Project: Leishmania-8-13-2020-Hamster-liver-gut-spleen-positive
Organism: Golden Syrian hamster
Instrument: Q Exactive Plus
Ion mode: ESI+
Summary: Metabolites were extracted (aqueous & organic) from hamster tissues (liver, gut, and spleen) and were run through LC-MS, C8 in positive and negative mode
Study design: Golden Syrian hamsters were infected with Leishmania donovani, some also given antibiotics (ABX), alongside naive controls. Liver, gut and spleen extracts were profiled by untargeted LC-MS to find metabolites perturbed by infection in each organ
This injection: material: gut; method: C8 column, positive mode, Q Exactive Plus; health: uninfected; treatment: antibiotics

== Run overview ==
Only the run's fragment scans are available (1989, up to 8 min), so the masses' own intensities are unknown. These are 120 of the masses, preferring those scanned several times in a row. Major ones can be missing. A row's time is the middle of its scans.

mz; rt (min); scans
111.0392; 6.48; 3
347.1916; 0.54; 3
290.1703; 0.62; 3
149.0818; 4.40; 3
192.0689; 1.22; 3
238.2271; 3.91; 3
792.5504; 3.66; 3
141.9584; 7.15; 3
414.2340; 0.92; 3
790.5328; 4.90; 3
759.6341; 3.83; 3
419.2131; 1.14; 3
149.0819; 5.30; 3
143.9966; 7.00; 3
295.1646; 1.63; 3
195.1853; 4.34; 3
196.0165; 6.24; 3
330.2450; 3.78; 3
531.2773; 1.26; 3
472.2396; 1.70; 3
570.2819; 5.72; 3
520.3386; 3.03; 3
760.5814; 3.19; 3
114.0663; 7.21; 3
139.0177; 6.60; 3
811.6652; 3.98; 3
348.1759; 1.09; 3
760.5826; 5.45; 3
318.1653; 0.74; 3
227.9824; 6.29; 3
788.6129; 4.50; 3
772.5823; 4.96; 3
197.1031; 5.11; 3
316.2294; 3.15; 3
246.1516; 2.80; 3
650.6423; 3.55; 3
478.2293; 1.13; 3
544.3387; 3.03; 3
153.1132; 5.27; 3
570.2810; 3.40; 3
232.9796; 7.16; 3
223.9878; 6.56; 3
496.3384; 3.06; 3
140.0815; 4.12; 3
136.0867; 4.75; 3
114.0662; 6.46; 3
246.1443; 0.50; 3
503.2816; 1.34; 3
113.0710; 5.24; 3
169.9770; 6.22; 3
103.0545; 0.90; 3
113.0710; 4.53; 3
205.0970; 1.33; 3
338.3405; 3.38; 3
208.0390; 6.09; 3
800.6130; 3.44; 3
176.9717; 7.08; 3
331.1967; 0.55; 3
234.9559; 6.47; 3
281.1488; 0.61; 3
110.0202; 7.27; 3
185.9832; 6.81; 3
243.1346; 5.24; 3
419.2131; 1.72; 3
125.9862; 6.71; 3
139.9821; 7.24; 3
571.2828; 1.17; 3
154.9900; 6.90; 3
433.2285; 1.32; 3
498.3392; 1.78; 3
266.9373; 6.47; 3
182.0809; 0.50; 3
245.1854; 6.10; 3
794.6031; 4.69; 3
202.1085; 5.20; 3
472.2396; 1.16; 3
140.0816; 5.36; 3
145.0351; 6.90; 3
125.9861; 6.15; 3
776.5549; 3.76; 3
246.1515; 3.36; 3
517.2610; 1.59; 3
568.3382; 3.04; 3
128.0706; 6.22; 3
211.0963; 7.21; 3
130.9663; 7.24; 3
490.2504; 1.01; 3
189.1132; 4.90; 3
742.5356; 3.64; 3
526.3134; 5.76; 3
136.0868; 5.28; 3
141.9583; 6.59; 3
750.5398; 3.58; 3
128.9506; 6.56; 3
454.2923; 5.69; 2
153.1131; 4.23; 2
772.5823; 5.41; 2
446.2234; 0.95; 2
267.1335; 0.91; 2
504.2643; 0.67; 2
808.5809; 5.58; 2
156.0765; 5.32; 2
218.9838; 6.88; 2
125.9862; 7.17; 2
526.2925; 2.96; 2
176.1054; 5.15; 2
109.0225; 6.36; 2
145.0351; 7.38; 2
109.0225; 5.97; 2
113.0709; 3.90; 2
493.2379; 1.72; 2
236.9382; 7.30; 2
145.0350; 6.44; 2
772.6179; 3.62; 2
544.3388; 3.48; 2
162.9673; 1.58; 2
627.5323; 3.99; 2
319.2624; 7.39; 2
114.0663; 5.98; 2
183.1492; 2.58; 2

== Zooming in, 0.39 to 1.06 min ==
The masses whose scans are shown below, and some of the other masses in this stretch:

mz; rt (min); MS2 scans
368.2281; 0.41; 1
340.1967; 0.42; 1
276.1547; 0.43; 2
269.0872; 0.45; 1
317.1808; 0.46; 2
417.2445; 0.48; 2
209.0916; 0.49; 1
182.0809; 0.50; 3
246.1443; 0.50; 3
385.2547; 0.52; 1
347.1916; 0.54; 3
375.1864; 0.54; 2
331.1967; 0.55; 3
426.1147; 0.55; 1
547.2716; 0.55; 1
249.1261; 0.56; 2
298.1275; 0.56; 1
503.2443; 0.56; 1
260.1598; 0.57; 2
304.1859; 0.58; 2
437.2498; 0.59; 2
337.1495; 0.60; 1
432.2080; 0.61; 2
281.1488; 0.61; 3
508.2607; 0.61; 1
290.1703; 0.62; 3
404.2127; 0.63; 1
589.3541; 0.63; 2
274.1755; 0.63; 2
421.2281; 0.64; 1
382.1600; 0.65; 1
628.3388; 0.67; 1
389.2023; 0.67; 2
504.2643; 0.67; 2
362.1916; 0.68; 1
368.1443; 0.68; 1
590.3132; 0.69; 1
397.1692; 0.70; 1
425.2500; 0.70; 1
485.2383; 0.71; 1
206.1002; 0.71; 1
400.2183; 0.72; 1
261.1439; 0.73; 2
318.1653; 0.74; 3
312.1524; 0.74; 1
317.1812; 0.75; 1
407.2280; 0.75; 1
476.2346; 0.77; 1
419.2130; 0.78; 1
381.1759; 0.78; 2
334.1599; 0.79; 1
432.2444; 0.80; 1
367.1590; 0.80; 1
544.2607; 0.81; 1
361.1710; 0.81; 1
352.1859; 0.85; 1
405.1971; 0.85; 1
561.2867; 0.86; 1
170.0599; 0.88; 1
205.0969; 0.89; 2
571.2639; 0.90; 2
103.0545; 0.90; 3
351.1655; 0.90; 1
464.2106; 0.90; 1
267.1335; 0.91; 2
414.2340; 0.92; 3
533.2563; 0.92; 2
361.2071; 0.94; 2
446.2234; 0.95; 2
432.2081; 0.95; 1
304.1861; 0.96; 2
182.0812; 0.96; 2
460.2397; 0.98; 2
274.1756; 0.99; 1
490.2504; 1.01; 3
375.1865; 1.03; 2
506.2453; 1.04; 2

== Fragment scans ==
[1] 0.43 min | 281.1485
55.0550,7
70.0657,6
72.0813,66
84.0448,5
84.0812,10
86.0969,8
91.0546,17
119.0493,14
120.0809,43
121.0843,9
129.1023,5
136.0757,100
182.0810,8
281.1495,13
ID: Likely formula C14H20N2O4 ([M+H]+, ion C14H21N2O4+).
Candidates for C14H20N2O4 [M+H]+, with the chance of each:
- Val-Tyr, CC(C)C(N)C(=O)NC(Cc1ccc(O)cc1)C(=O)O, p=0.17
- Tyrosyl-Valine, CC(C)C(NC(=O)C(N)Cc1ccc(O)cc1)C(=O)O, p=0.04
- something else, p=0.79
Assigned peaks:
- 55.0550 C4H7+
- 70.0657 C4H8N+
- 72.0813 C4H10N+
- 84.0448 C4H6NO+
- 84.0812 C5H10N+
- 86.0969 C5H12N+
- 91.0546 C7H7+
- 119.0493 C8H7O+
- 120.0809 C8H10N+
- 129.1023 C6H13N2O+
- 136.0757 C8H10NO+
- 182.0810 C9H12NO3+
- 281.1495 precursor

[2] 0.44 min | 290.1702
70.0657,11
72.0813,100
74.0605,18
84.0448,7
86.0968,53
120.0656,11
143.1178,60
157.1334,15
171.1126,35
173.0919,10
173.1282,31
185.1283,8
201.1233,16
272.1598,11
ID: Likely formula C12H23N3O5 ([M+H]+, ion C12H24N3O5+).
Candidates for C12H23N3O5 [M+H]+, with the chance of each:
- Gly-Thr-Ile, CCC(C)C(NC(=O)C(NC(=O)CN)C(C)O)C(=O)O, p=0.08
- Ser-Ala-Ile, CCC(C)C(NC(=O)C(C)NC(=O)C(N)CO)C(=O)O, p=0.04
- Gly-Ile-Thr, CCC(C)C(NC(=O)CN)C(=O)NC(C(=O)O)C(C)O, p=0.04
- something else, p=0.84
Assigned peaks:
- 70.0657 C4H8N+
- 72.0813 C4H10N+
- 74.0605 C3H8NO+
- 84.0448 C4H6NO+
- 86.0968 C5H12N+
- 120.0656 C4H10NO3+
- 143.1178 C7H15N2O+
- 157.1334 C8H17N2O+
- 171.1126 C8H15N2O2+
- 173.0919 C7H13N2O3+
- 173.1282 C8H17N2O2+
- 185.1283 C9H17N2O2+
- 201.1233 C9H17N2O3+
- 272.1598 C12H22N3O4+

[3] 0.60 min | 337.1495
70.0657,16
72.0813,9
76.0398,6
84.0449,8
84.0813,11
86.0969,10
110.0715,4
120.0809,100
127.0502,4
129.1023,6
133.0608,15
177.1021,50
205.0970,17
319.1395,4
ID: Tentatively NCC(=O)NC(Cc1ccccc1)C(=O)NCC(=O)NCC(=O)O or a related isomer (C15H20N4O5, [M+H]+).
Assigned peaks:
- 70.0657 C4H8N+
- 72.0813 C4H10N+
- 76.0398 C2H6NO2+
- 84.0449 C4H6NO+
- 84.0813 C5H10N+
- 86.0969 C5H12N+
- 110.0715 C5H8N3+
- 120.0809 C8H10N+
- 129.1023 C6H13N2O+
- 133.0608 C4H9N2O3+
- 177.1021 C10H13N2O+
- 205.0970 C11H13N2O2+
- 319.1395 C15H19N4O4+

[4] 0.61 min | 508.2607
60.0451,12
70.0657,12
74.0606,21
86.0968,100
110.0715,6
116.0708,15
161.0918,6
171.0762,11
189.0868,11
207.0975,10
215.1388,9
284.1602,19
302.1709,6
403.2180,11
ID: Likely formula C20H37N5O10 ([M+H]+, ion C20H38N5O10+).
Assigned peaks:
- 60.0451 C2H6NO+
- 70.0657 C4H8N+
- 74.0606 C3H8NO+
- 86.0968 C5H12N+
- 110.0715 C5H8N3+
- 116.0708 C5H10NO2+
- 161.0918 C6H13N2O3+
- 171.0762 C7H11N2O3+
- 189.0868 C7H13N2O4+
- 207.0975 C7H15N2O5+
- 215.1388 C10H19N2O3+
- 284.1602 C13H22N3O4+
- 302.1709 C13H24N3O5+
- 403.2180 C17H31N4O7+

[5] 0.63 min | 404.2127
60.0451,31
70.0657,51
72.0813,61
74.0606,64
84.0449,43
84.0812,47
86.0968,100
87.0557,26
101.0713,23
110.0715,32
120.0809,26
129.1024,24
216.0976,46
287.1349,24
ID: Best ion formula, uncertain: C16H30N5O7+.
Assigned peaks:
- 60.0451 C2H6NO+
- 70.0657 C4H8N+
- 72.0813 C4H10N+
- 74.0606 C3H8NO+
- 84.0449 C4H6NO+
- 84.0812 C5H10N+
- 86.0968 C5H12N+
- 87.0557 C3H7N2O+
- 101.0713 C4H9N2O+
- 110.0715 C5H8N3+
- 120.0809 C8H10N+
- 129.1024 C6H13N2O+
- 216.0976 C8H14N3O4+
- 287.1349 C11H19N4O5+

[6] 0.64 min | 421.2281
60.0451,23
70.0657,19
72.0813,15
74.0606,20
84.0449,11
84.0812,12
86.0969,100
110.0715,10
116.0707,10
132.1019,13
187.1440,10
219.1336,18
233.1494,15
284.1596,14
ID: Fragments with one fitting formula: 116.0707 C5H10NO2+, 110.0715 C5H8N3+, 86.0969 C5H12N+, 84.0812 C5H10N+, 84.0449 C4H6NO+, 74.0606 C3H8NO+, 72.0813 C4H10N+, 70.0657 C4H8N+, 60.0451 C2H6NO+. Possible markers: 86.0969 (leucine or isoleucine immonium), 70.0657 (proline immonium). Tentative formulas, best first: C17H33N4O8+, score 0.35. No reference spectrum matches.

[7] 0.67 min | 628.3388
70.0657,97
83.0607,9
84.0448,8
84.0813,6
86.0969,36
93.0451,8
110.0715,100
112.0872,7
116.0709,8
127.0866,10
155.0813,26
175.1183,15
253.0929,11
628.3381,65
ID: Fragments with one fitting formula: 116.0709 C5H10NO2+, 112.0872 C5H10N3+, 110.0715 C5H8N3+, 93.0451 C5H5N2+, 86.0969 C5H12N+, 84.0813 C5H10N+, 84.0448 C4H6NO+, 83.0607 C4H7N2+, 70.0657 C4H8N+. Possible markers: 110.0715 (histidine immonium), 86.0969 (leucine or isoleucine immonium), 70.0657 (proline immonium). Formula: undetermined. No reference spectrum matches.

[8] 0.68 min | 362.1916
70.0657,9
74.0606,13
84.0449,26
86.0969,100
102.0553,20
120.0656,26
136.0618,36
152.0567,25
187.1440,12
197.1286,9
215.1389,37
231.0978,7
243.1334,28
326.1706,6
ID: Tentatively Ile-Glu-Thr, CCC(C)C(N)C(=O)NC(CCC(=O)O)C(=O)NC(C(=O)O)C(C)O or a related isomer (C15H27N3O7, [M+H]+). Likely class: Polypeptides.
Candidates for C15H27N3O7 [M+H]+, with the chance of each:
- Ile-Glu-Thr, CCC(C)C(N)C(=O)NC(CCC(=O)O)C(=O)NC(C(=O)O)C(C)O, p=0.42
- Leu-Glu-Thr, CC(C)CC(N)C(=O)NC(CCC(=O)O)C(=O)NC(C(=O)O)C(C)O, p=0.07
- something else, p=0.51
Assigned peaks:
- 70.0657 C4H8N+
- 74.0606 C3H8NO+
- 84.0449 C4H6NO+
- 86.0969 C5H12N+
- 102.0553 C4H8NO2+
- 120.0656 C4H10NO3+
- 136.0618 C4H10NO4+
- 152.0567 C4H10NO5+
- 187.1440 C9H19N2O2+
- 197.1286 C10H17N2O2+
- 215.1389 C10H19N2O3+
- 231.0978 C9H15N2O5+
- 243.1334 C11H19N2O4+
- 326.1706 C15H24N3O5+

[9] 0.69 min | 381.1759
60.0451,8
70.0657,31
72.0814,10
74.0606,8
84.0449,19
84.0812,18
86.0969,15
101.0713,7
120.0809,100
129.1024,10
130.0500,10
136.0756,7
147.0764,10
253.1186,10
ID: Likely formula C17H24N4O6 ([M+H]+, ion C17H25N4O6+). Likely class: Polypeptides.
Candidates for C17H24N4O6 [M+H]+, with the chance of each:
- Gln-Phe-Ser, NC(=O)CCC(N)C(=O)NC(Cc1ccccc1)C(=O)NC(CO)C(=O)O, p=0.09
- CC(NC(=O)CN)C(=O)NC(Cc1ccccc1)C(=O)NC(CO)C(=O)O (in silico), p=0.04
- something else, p=0.87
Assigned peaks:
- 60.0451 C2H6NO+
- 70.0657 C4H8N+
- 72.0814 C4H10N+
- 74.0606 C3H8NO+
- 84.0449 C4H6NO+
- 84.0812 C5H10N+
- 86.0969 C5H12N+
- 101.0713 C4H9N2O+
- 120.0809 C8H10N+
- 129.1024 C6H13N2O+
- 130.0500 C5H8NO3+
- 136.0756 C8H10NO+
- 147.0764 C5H11N2O3+
- 253.1186 C12H17N2O4+

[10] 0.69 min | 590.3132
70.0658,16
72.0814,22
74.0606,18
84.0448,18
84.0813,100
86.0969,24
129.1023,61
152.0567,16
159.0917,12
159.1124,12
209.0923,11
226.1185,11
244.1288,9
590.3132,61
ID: Fragments with one fitting formula: 159.0917 C10H11N2+, 86.0969 C5H12N+, 84.0813 C5H10N+, 84.0448 C4H6NO+, 74.0606 C3H8NO+, 72.0814 C4H10N+, 70.0658 C4H8N+. Possible markers: 86.0969 (leucine or isoleucine immonium), 84.0813 (lysine or pipecolate immonium), 84.0448 (glutamate or glutamine fragment). Formula: undetermined. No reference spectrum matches.

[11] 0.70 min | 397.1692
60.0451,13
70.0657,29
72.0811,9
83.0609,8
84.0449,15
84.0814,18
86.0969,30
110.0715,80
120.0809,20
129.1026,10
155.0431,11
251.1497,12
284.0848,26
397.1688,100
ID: Best ion formula, uncertain: C15H26N4NaO7+.
Assigned peaks:
- 60.0451 C2H6NO+
- 70.0657 C4H8N+
- 72.0811 C4H10N+
- 83.0609 C4H7N2+
- 84.0449 C4H6NO+
- 84.0814 C5H10N+
- 86.0969 C5H12N+
- 110.0715 C5H8N3+
- 120.0809 C8H10N+
- 129.1026 C6H13N2O+
- 155.0431 C4H8N2NaO3+
- 284.0848 C9H15N3NaO6+
- 397.1688 precursor

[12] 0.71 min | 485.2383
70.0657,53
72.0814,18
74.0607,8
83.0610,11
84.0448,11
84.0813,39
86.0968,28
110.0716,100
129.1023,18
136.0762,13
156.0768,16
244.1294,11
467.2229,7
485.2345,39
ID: Fragments with one fitting formula: 156.0768 C6H10N3O2+, 136.0762 C8H10NO+, 86.0968 C5H12N+, 84.0813 C5H10N+, 84.0448 C4H6NO+, 83.0610 C4H7N2+, 74.0607 C3H8NO+, 72.0814 C4H10N+, 70.0657 C4H8N+. Possible markers: 86.0968 (leucine or isoleucine immonium), 84.0813 (lysine or pipecolate immonium), 70.0657 (proline immonium). Tentative formulas, best first: C25H33N4O6+, score 0.08. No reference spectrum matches.

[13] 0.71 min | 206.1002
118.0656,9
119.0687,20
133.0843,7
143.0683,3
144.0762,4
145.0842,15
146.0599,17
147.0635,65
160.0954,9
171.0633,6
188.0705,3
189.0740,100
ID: Reads as magnesium adduct ion (MgC8H17NO2Na+).

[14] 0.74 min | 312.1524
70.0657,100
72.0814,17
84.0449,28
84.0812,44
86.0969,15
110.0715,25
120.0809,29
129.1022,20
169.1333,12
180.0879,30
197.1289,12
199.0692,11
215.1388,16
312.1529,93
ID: Best ion formula, uncertain: C12H23N3NaO5+. This ion alone may not settle the call.
Assigned peaks:
- 70.0657 C4H8N+
- 72.0814 C4H10N+
- 84.0449 C4H6NO+
- 84.0812 C5H10N+
- 86.0969 C5H12N+
- 110.0715 C5H8N3+
- 120.0809 C8H10N+
- 129.1022 C6H13N2O+
- 169.1333 C9H17N2O+
- 180.0879 C6H14NO5+
- 197.1289 C10H17N2O2+
- 199.0692 C6H12N2NaO4+
- 215.1388 C10H19N2O3+
- 312.1529 precursor

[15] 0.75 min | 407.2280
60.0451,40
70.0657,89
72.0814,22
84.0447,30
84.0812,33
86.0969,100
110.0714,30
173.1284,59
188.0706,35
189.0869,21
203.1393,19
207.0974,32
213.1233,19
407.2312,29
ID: Likely formula C20H30N4O5 ([M+H]+, ion C20H31N4O5+). This scan alone may not settle the call.
Candidates for C20H30N4O5 [M+H]+, with the chance of each:
- O=C(O)C1CCCN1C(=O)C1CCCN1C(=O)C1CCCN1C(=O)C1CCCN1 (in silico), p=0.20
- O=C(OC(=O)C1CCCN1C(=O)C1CCCN1)C1CCCN1C(=O)C1CCCN1, p=0.03
- something else, p=0.77
Assigned peaks:
- 60.0451 C2H6NO+
- 70.0657 C4H8N+
- 72.0814 C4H10N+
- 84.0447 C4H6NO+
- 84.0812 C5H10N+
- 86.0969 C5H12N+
- 110.0714 C5H8N3+
- 173.1284 C8H17N2O2+
- 188.0706 C11H10NO2+
- 189.0869 C7H13N2O4+
- 203.1393 C9H19N2O3+
- 207.0974 C7H15N2O5+
- 213.1233 C10H17N2O3+
- 407.2312 precursor

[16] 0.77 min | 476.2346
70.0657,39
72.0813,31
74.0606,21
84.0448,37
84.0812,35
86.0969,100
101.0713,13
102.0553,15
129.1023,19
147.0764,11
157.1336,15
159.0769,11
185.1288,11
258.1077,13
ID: Likely formula C19H33N5O9 ([M+H]+, ion C19H34N5O9+). Likely class: Polypeptides.
Assigned peaks:
- 70.0657 C4H8N+
- 72.0813 C4H10N+
- 74.0606 C3H8NO+
- 84.0448 C4H6NO+
- 84.0812 C5H10N+
- 86.0969 C5H12N+
- 101.0713 C4H9N2O+
- 102.0553 C4H8NO2+
- 129.1023 C6H13N2O+
- 147.0764 C5H11N2O3+
- 157.1336 C8H17N2O+
- 159.0769 C6H11N2O3+
- 185.1288 C9H17N2O2+

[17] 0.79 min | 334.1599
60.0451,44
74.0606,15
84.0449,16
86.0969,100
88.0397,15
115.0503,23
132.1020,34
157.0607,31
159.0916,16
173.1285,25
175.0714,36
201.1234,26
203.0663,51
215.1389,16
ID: Tentatively Ser-Asp-Ile, CCC(C)C(NC(=O)C(CC(=O)O)NC(=O)C(N)CO)C(=O)O or a related isomer (C13H23N3O7, [M+H]+).
Candidates for C13H23N3O7 [M+H]+, with the chance of each:
- Ser-Asp-Ile, CCC(C)C(NC(=O)C(CC(=O)O)NC(=O)C(N)CO)C(=O)O, p=0.28
- Ser-Asp-Leu, CC(C)CC(NC(=O)C(CC(=O)O)NC(=O)C(N)CO)C(=O)O, p=0.07
- something else, p=0.65
Assigned peaks:
- 60.0451 C2H6NO+
- 74.0606 C3H8NO+
- 84.0449 C4H6NO+
- 86.0969 C5H12N+
- 88.0397 C3H6NO2+
- 115.0503 C4H7N2O2+
- 132.1020 C6H14NO2+
- 157.0607 C6H9N2O3+
- 159.0916 C10H11N2+
- 173.1285 C8H17N2O2+
- 175.0714 C6H11N2O4+
- 201.1234 C9H17N2O3+
- 203.0663 C7H11N2O5+
- 215.1389 C10H19N2O3+

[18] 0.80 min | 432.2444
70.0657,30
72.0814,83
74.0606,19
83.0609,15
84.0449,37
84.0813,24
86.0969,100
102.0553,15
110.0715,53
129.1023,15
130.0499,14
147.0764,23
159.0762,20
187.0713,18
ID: Best ion formula, uncertain: C18H34N5O7+.
Assigned peaks:
- 70.0657 C4H8N+
- 72.0814 C4H10N+
- 74.0606 C3H8NO+
- 83.0609 C4H7N2+
- 84.0449 C4H6NO+
- 84.0813 C5H10N+
- 86.0969 C5H12N+
- 102.0553 C4H8NO2+
- 110.0715 C5H8N3+
- 129.1023 C6H13N2O+
- 130.0499 C5H8NO3+
- 147.0764 C5H11N2O3+
- 159.0762 C6H11N2O3+
- 187.0713 C7H11N2O4+

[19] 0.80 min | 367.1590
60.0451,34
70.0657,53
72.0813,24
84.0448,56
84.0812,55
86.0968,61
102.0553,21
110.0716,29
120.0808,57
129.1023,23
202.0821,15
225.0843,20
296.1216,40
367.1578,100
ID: Fragments with one fitting formula: 120.0808 C8H10N+, 102.0553 C4H8NO2+, 86.0968 C5H12N+, 84.0812 C5H10N+, 84.0448 C4H6NO+, 72.0813 C4H10N+, 70.0657 C4H8N+, 60.0451 C2H6NO+. Possible markers: 120.0808 (phenylalanine immonium), 86.0968 (leucine or isoleucine immonium), 84.0812 (lysine or pipecolate immonium). Formula: undetermined. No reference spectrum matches.

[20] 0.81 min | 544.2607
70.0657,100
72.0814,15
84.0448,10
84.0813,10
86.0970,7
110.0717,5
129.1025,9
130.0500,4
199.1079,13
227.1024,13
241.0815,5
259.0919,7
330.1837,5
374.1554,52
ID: Tentatively CC(NC(=O)C(N)C(C)C)C(=O)N1CCCC1C(=O)NC(CCC(=O)O)C(=O)NC(CCC(=O)O)C(=O)O or a related isomer (C23H37N5O10, [M+H]+). Likely class: Polypeptides.
Assigned peaks:
- 70.0657 C4H8N+
- 72.0814 C4H10N+
- 84.0448 C4H6NO+
- 84.0813 C5H10N+
- 86.0970 C5H12N+
- 110.0717 C5H8N3+
- 129.1025 C6H13N2O+
- 199.1079 C9H15N2O3+
- 227.1024 C10H15N2O4+
- 374.1554 C15H24N3O8+

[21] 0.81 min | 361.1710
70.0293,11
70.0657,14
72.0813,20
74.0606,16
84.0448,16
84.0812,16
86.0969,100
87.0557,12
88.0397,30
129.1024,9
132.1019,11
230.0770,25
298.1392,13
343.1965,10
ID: Tentatively Asn-Asp-Ile, CCC(C)C(NC(=O)C(CC(=O)O)NC(=O)C(N)CC(N)=O)C(=O)O or a related isomer (C14H24N4O7, [M+H]+). Likely class: Polypeptides.
Candidates for C14H24N4O7 [M+H]+, with the chance of each:
- Asn-Asp-Ile, CCC(C)C(NC(=O)C(CC(=O)O)NC(=O)C(N)CC(N)=O)C(=O)O, p=0.26
- Asn-Asp-Leu, CC(C)CC(NC(=O)C(CC(=O)O)NC(=O)C(N)CC(N)=O)C(=O)O, p=0.05
- something else, p=0.69
Assigned peaks:
- 70.0293 C3H4NO+
- 70.0657 C4H8N+
- 72.0813 C4H10N+
- 74.0606 C3H8NO+
- 84.0448 C4H6NO+
- 84.0812 C5H10N+
- 86.0969 C5H12N+
- 87.0557 C3H7N2O+
- 88.0397 C3H6NO2+
- 129.1024 C6H13N2O+
- 132.1019 C6H14NO2+
- 230.0770 C8H12N3O5+
- 298.1392 C13H20N3O5+

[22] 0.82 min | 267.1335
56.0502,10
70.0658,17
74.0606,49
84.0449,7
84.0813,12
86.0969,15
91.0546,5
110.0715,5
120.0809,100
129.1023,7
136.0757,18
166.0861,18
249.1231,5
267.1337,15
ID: Tentative: H-Thr-Phe-OH (C13H18N2O4, [M+H]+), CC(O)C(N)C(=O)NC(Cc1ccccc1)C(=O)O, or a close isomer. Compound class: Organic acids and derivatives > Carboxylic acids and derivatives.
Assigned peaks:
- 56.0502 C3H6N+
- 70.0658 C4H8N+
- 74.0606 C3H8NO+
- 84.0449 C4H6NO+
- 84.0813 C5H10N+
- 86.0969 C5H12N+
- 91.0546 C7H7+
- 120.0809 C8H10N+
- 129.1023 C6H13N2O+
- 136.0757 C8H10NO+
- 166.0861 C9H12NO2+
- 249.1231 C13H17N2O3+
- 267.1337 precursor

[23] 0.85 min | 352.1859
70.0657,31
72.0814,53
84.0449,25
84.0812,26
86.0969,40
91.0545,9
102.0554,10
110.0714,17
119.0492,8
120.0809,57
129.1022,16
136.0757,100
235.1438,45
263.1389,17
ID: Tentatively Val-Ala-Tyr, CC(NC(=O)C(N)C(C)C)C(=O)NC(Cc1ccc(O)cc1)C(=O)O or a related isomer (C17H25N3O5, [M+H]+).
Candidates for C17H25N3O5 [M+H]+, with the chance of each:
- Val-Ala-Tyr, CC(NC(=O)C(N)C(C)C)C(=O)NC(Cc1ccc(O)cc1)C(=O)O, p=0.36
- Ala-Val-Tyr, CC(N)C(=O)NC(C(=O)NC(Cc1ccc(O)cc1)C(=O)O)C(C)C, p=0.03
- something else, p=0.61
Assigned peaks:
- 70.0657 C4H8N+
- 72.0814 C4H10N+
- 84.0449 C4H6NO+
- 84.0812 C5H10N+
- 86.0969 C5H12N+
- 91.0545 C7H7+
- 102.0554 C4H8NO2+
- 110.0714 C5H8N3+
- 119.0492 C8H7O+
- 120.0809 C8H10N+
- 129.1022 C6H13N2O+
- 136.0757 C8H10NO+
- 235.1438 C13H19N2O2+
- 263.1389 C14H19N2O3+

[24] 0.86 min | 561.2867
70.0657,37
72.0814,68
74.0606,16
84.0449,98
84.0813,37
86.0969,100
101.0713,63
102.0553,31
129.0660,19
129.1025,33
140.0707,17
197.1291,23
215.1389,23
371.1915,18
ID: Appears at about the same time as scan 20, and the two masses fit one molecule, C23H37N5O10, as [M+H]+ there and [M+NH4]+ here. The ion is then C23H41N6O10+.
Assigned peaks:
- 70.0657 C4H8N+
- 72.0814 C4H10N+
- 74.0606 C3H8NO+
- 84.0449 C4H6NO+
- 84.0813 C5H10N+
- 86.0969 C5H12N+
- 101.0713 C4H9N2O+
- 102.0553 C4H8NO2+
- 129.0660 C5H9N2O2+
- 129.1025 C6H13N2O+
- 140.0707 C7H10NO2+
- 197.1291 C10H17N2O2+
- 215.1389 C10H19N2O3+

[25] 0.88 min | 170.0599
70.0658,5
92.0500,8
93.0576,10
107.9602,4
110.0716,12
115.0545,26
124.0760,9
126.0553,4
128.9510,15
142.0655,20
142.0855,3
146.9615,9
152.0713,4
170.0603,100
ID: The ion is C11H8NO+.

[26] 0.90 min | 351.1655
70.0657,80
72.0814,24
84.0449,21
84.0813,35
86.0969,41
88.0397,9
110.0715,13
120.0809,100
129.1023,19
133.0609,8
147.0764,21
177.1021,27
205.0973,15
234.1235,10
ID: Best ion formula, uncertain: C16H23N4O5+.
Candidates for C16H22N4O5 [M+H]+, with the chance of each:
- Gly-Phe-Gln, NCC(=O)NC(Cc1ccccc1)C(=O)NC(CCC(N)=O)C(=O)O, p=0.18
- something else, p=0.82
Assigned peaks:
- 70.0657 C4H8N+
- 72.0814 C4H10N+
- 84.0449 C4H6NO+
- 84.0813 C5H10N+
- 86.0969 C5H12N+
- 88.0397 C3H6NO2+
- 110.0715 C5H8N3+
- 120.0809 C8H10N+
- 129.1023 C6H13N2O+
- 133.0609 C4H9N2O3+
- 147.0764 C5H11N2O3+
- 177.1021 C10H13N2O+
- 205.0973 C11H13N2O2+
- 234.1235 C12H16N3O2+

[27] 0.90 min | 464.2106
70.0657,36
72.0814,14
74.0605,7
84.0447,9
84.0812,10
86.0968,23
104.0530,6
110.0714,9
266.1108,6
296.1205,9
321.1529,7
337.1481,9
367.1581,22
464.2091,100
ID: Fragments with one fitting formula: 110.0714 C5H8N3+, 86.0968 C5H12N+, 84.0812 C5H10N+, 84.0447 C4H6NO+, 74.0605 C3H8NO+, 72.0814 C4H10N+, 70.0657 C4H8N+. Possible markers: 110.0714 (histidine immonium), 86.0968 (leucine or isoleucine immonium), 84.0812 (lysine or pipecolate immonium). Tentative formulas, best first: C25H30N5O2S+, score 0.10. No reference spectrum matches.

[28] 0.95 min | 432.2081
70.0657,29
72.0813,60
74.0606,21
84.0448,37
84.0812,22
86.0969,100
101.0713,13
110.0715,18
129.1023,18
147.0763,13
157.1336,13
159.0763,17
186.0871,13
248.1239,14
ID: Likely formula C17H29N5O8 ([M+H]+, ion C17H30N5O8+).
Assigned peaks:
- 70.0657 C4H8N+
- 72.0813 C4H10N+
- 74.0606 C3H8NO+
- 84.0448 C4H6NO+
- 84.0812 C5H10N+
- 86.0969 C5H12N+
- 101.0713 C4H9N2O+
- 110.0715 C5H8N3+
- 129.1023 C6H13N2O+
- 147.0763 C5H11N2O3+
- 157.1336 C8H17N2O+
- 159.0763 C6H11N2O3+
- 186.0871 C7H12N3O3+
- 248.1239 C9H18N3O5+

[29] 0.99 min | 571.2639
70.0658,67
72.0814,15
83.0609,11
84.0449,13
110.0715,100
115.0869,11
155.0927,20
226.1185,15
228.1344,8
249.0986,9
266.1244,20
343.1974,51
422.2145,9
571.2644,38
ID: Tentatively CSCCC(NC(=O)C(NC(=O)CNC(=O)C(CCC(N)=O)NC(=O)C(N)Cc1cnc[nH]1)C(C)C)C(=O)O or a related isomer (C23H38N8O7S, [M+H]+). Likely class: Polypeptides.
Assigned peaks:
- 70.0658 C4H8N+
- 72.0814 C4H10N+
- 83.0609 C4H7N2+
- 84.0449 C4H6NO+
- 110.0715 C5H8N3+
- 115.0869 C5H11N2O+
- 155.0927 C6H11N4O+
- 226.1185 C10H16N3O3+
- 228.1344 C10H18N3O3+
- 571.2644 precursor

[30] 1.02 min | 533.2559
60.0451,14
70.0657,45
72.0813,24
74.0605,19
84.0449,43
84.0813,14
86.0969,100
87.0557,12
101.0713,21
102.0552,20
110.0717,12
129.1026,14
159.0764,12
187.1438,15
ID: Best ion formula, uncertain: C21H37N6O10+.
Assigned peaks:
- 60.0451 C2H6NO+
- 70.0657 C4H8N+
- 72.0813 C4H10N+
- 74.0605 C3H8NO+
- 84.0449 C4H6NO+
- 84.0813 C5H10N+
- 86.0969 C5H12N+
- 87.0557 C3H7N2O+
- 101.0713 C4H9N2O+
- 102.0552 C4H8NO2+
- 110.0717 C5H8N3+
- 129.1026 C6H13N2O+
- 159.0764 C6H11N2O3+
- 187.1438 C9H19N2O2+

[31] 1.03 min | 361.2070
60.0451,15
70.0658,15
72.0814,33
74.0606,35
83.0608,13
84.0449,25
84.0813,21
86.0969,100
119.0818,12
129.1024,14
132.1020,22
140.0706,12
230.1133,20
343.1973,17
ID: Tentatively Gln-Thr-Leu, CC(C)CC(NC(=O)C(NC(=O)C(N)CCC(N)=O)C(C)O)C(=O)O or a related isomer (C15H28N4O6, [M+H]+).
Candidates for C15H28N4O6 [M+H]+, with the chance of each:
- Gln-Thr-Leu, CC(C)CC(NC(=O)C(NC(=O)C(N)CCC(N)=O)C(C)O)C(=O)O, p=0.30
- Gln-Thr-Ile, CCC(C)C(NC(=O)C(NC(=O)C(N)CCC(N)=O)C(C)O)C(=O)O, p=0.11
- something else, p=0.59
Assigned peaks:
- 60.0451 C2H6NO+
- 70.0658 C4H8N+
- 72.0814 C4H10N+
- 74.0606 C3H8NO+
- 83.0608 C4H7N2+
- 84.0449 C4H6NO+
- 84.0813 C5H10N+
- 86.0969 C5H12N+
- 119.0818 C4H11N2O2+
- 129.1024 C6H13N2O+
- 132.1020 C6H14NO2+
- 140.0706 C7H10NO2+
- 230.1133 C9H16N3O4+
- 343.1973 C15H27N4O5+

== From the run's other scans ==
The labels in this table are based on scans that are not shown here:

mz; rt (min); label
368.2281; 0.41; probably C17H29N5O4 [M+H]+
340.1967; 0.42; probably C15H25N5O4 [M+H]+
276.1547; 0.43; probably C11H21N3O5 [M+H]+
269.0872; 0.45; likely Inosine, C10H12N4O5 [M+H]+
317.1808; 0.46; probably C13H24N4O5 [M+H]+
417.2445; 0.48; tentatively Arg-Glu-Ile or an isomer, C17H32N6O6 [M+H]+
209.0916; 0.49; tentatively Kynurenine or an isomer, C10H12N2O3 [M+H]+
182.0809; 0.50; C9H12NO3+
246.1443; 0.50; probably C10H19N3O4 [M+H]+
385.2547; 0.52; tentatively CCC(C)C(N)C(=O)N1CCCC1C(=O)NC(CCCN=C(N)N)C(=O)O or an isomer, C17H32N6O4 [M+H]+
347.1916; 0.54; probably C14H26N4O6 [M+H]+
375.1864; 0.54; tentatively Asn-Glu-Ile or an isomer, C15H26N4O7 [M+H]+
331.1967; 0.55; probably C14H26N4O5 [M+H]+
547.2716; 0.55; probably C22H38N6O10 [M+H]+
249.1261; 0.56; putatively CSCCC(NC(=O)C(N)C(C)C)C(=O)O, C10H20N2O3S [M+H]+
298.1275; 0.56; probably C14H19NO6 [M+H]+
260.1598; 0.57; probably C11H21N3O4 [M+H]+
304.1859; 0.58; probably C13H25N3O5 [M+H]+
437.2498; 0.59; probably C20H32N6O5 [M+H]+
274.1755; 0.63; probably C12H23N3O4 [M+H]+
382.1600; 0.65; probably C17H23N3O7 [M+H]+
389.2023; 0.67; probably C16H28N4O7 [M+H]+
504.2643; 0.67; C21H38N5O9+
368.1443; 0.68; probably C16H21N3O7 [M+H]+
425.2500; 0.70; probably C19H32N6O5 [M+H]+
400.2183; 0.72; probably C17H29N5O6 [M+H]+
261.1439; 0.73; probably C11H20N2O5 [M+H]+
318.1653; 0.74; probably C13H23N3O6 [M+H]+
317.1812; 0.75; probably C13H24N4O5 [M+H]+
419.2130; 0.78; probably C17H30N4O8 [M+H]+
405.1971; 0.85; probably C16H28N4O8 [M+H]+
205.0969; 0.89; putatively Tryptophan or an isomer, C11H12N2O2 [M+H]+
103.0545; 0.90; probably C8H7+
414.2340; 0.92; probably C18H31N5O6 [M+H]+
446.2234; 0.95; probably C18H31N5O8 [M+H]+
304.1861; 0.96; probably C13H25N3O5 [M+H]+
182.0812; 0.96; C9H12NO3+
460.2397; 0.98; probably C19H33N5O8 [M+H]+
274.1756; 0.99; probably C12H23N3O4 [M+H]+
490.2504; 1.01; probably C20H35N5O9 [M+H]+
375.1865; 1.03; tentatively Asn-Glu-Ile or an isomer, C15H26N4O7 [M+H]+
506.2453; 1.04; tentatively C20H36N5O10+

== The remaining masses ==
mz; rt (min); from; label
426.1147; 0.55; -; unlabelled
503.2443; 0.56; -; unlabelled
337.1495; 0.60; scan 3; tentatively NCC(=O)NC(Cc1ccccc1)C(=O)NCC(=O)NCC(=O)O or an isomer, C15H20N4O5 [M+H]+
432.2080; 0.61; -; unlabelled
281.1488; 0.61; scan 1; probably C14H20N2O4 [M+H]+
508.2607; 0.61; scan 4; probably C20H37N5O10 [M+H]+
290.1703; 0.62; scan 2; probably C12H23N3O5 [M+H]+
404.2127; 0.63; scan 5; tentatively C16H30N5O7+
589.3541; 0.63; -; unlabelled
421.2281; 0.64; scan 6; unlabelled
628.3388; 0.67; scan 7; unlabelled
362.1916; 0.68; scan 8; tentatively Ile-Glu-Thr or an isomer, C15H27N3O7 [M+H]+
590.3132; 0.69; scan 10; unlabelled
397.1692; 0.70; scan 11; tentatively C15H26N4NaO7+
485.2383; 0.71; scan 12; unlabelled
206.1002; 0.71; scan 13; probably a magnesium adduct ion
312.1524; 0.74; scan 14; tentatively C12H23N3NaO5+
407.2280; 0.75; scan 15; probably C20H30N4O5 [M+H]+
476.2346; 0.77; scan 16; probably C19H33N5O9 [M+H]+
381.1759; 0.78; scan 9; probably C17H24N4O6 [M+H]+
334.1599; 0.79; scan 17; tentatively Ser-Asp-Ile or an isomer, C13H23N3O7 [M+H]+
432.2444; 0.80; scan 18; tentatively C18H34N5O7+
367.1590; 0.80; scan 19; unlabelled
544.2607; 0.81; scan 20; tentatively CC(NC(=O)C(N)C(C)C)C(=O)N1CCCC1C(=O)NC(CCC(=O)O)C(=O)NC(CCC(=O)O)C(=O)O or an isomer, C23H37N5O10 [M+H]+
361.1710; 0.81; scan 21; tentatively Asn-Asp-Ile or an isomer, C14H24N4O7 [M+H]+
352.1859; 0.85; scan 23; tentatively Val-Ala-Tyr or an isomer, C17H25N3O5 [M+H]+
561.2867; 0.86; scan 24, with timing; probably [M+NH4]+ of the molecule that gives 544.2607 (C23H37N5O10)
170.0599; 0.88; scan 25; probably C11H8NO+
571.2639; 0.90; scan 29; tentatively CSCCC(NC(=O)C(NC(=O)CNC(=O)C(CCC(N)=O)NC(=O)C(N)Cc1cnc[nH]1)C(C)C)C(=O)O or an isomer, C23H38N8O7S [M+H]+
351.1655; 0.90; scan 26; tentatively C16H23N4O5+
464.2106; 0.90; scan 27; unlabelled
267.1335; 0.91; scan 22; tentatively H-Thr-Phe-OH or an isomer, C13H18N2O4 [M+H]+
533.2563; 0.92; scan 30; tentatively C21H37N6O10+
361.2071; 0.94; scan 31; tentatively Gln-Thr-Leu or an isomer, C15H28N4O6 [M+H]+
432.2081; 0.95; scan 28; probably C17H29N5O8 [M+H]+

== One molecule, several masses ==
- At 0.81 min, 2 masses probably come from one molecule, tentatively CC(NC(=O)C(N)C(C)C)C(=O)N1CCCC1C(=O)NC(CCC(=O)O)C(=O)NC(CCC(=O)O)C(=O)O or an isomer (C23H37N5O10): 544.2607 [M+H]+ and 561.2867 [M+NH4]+.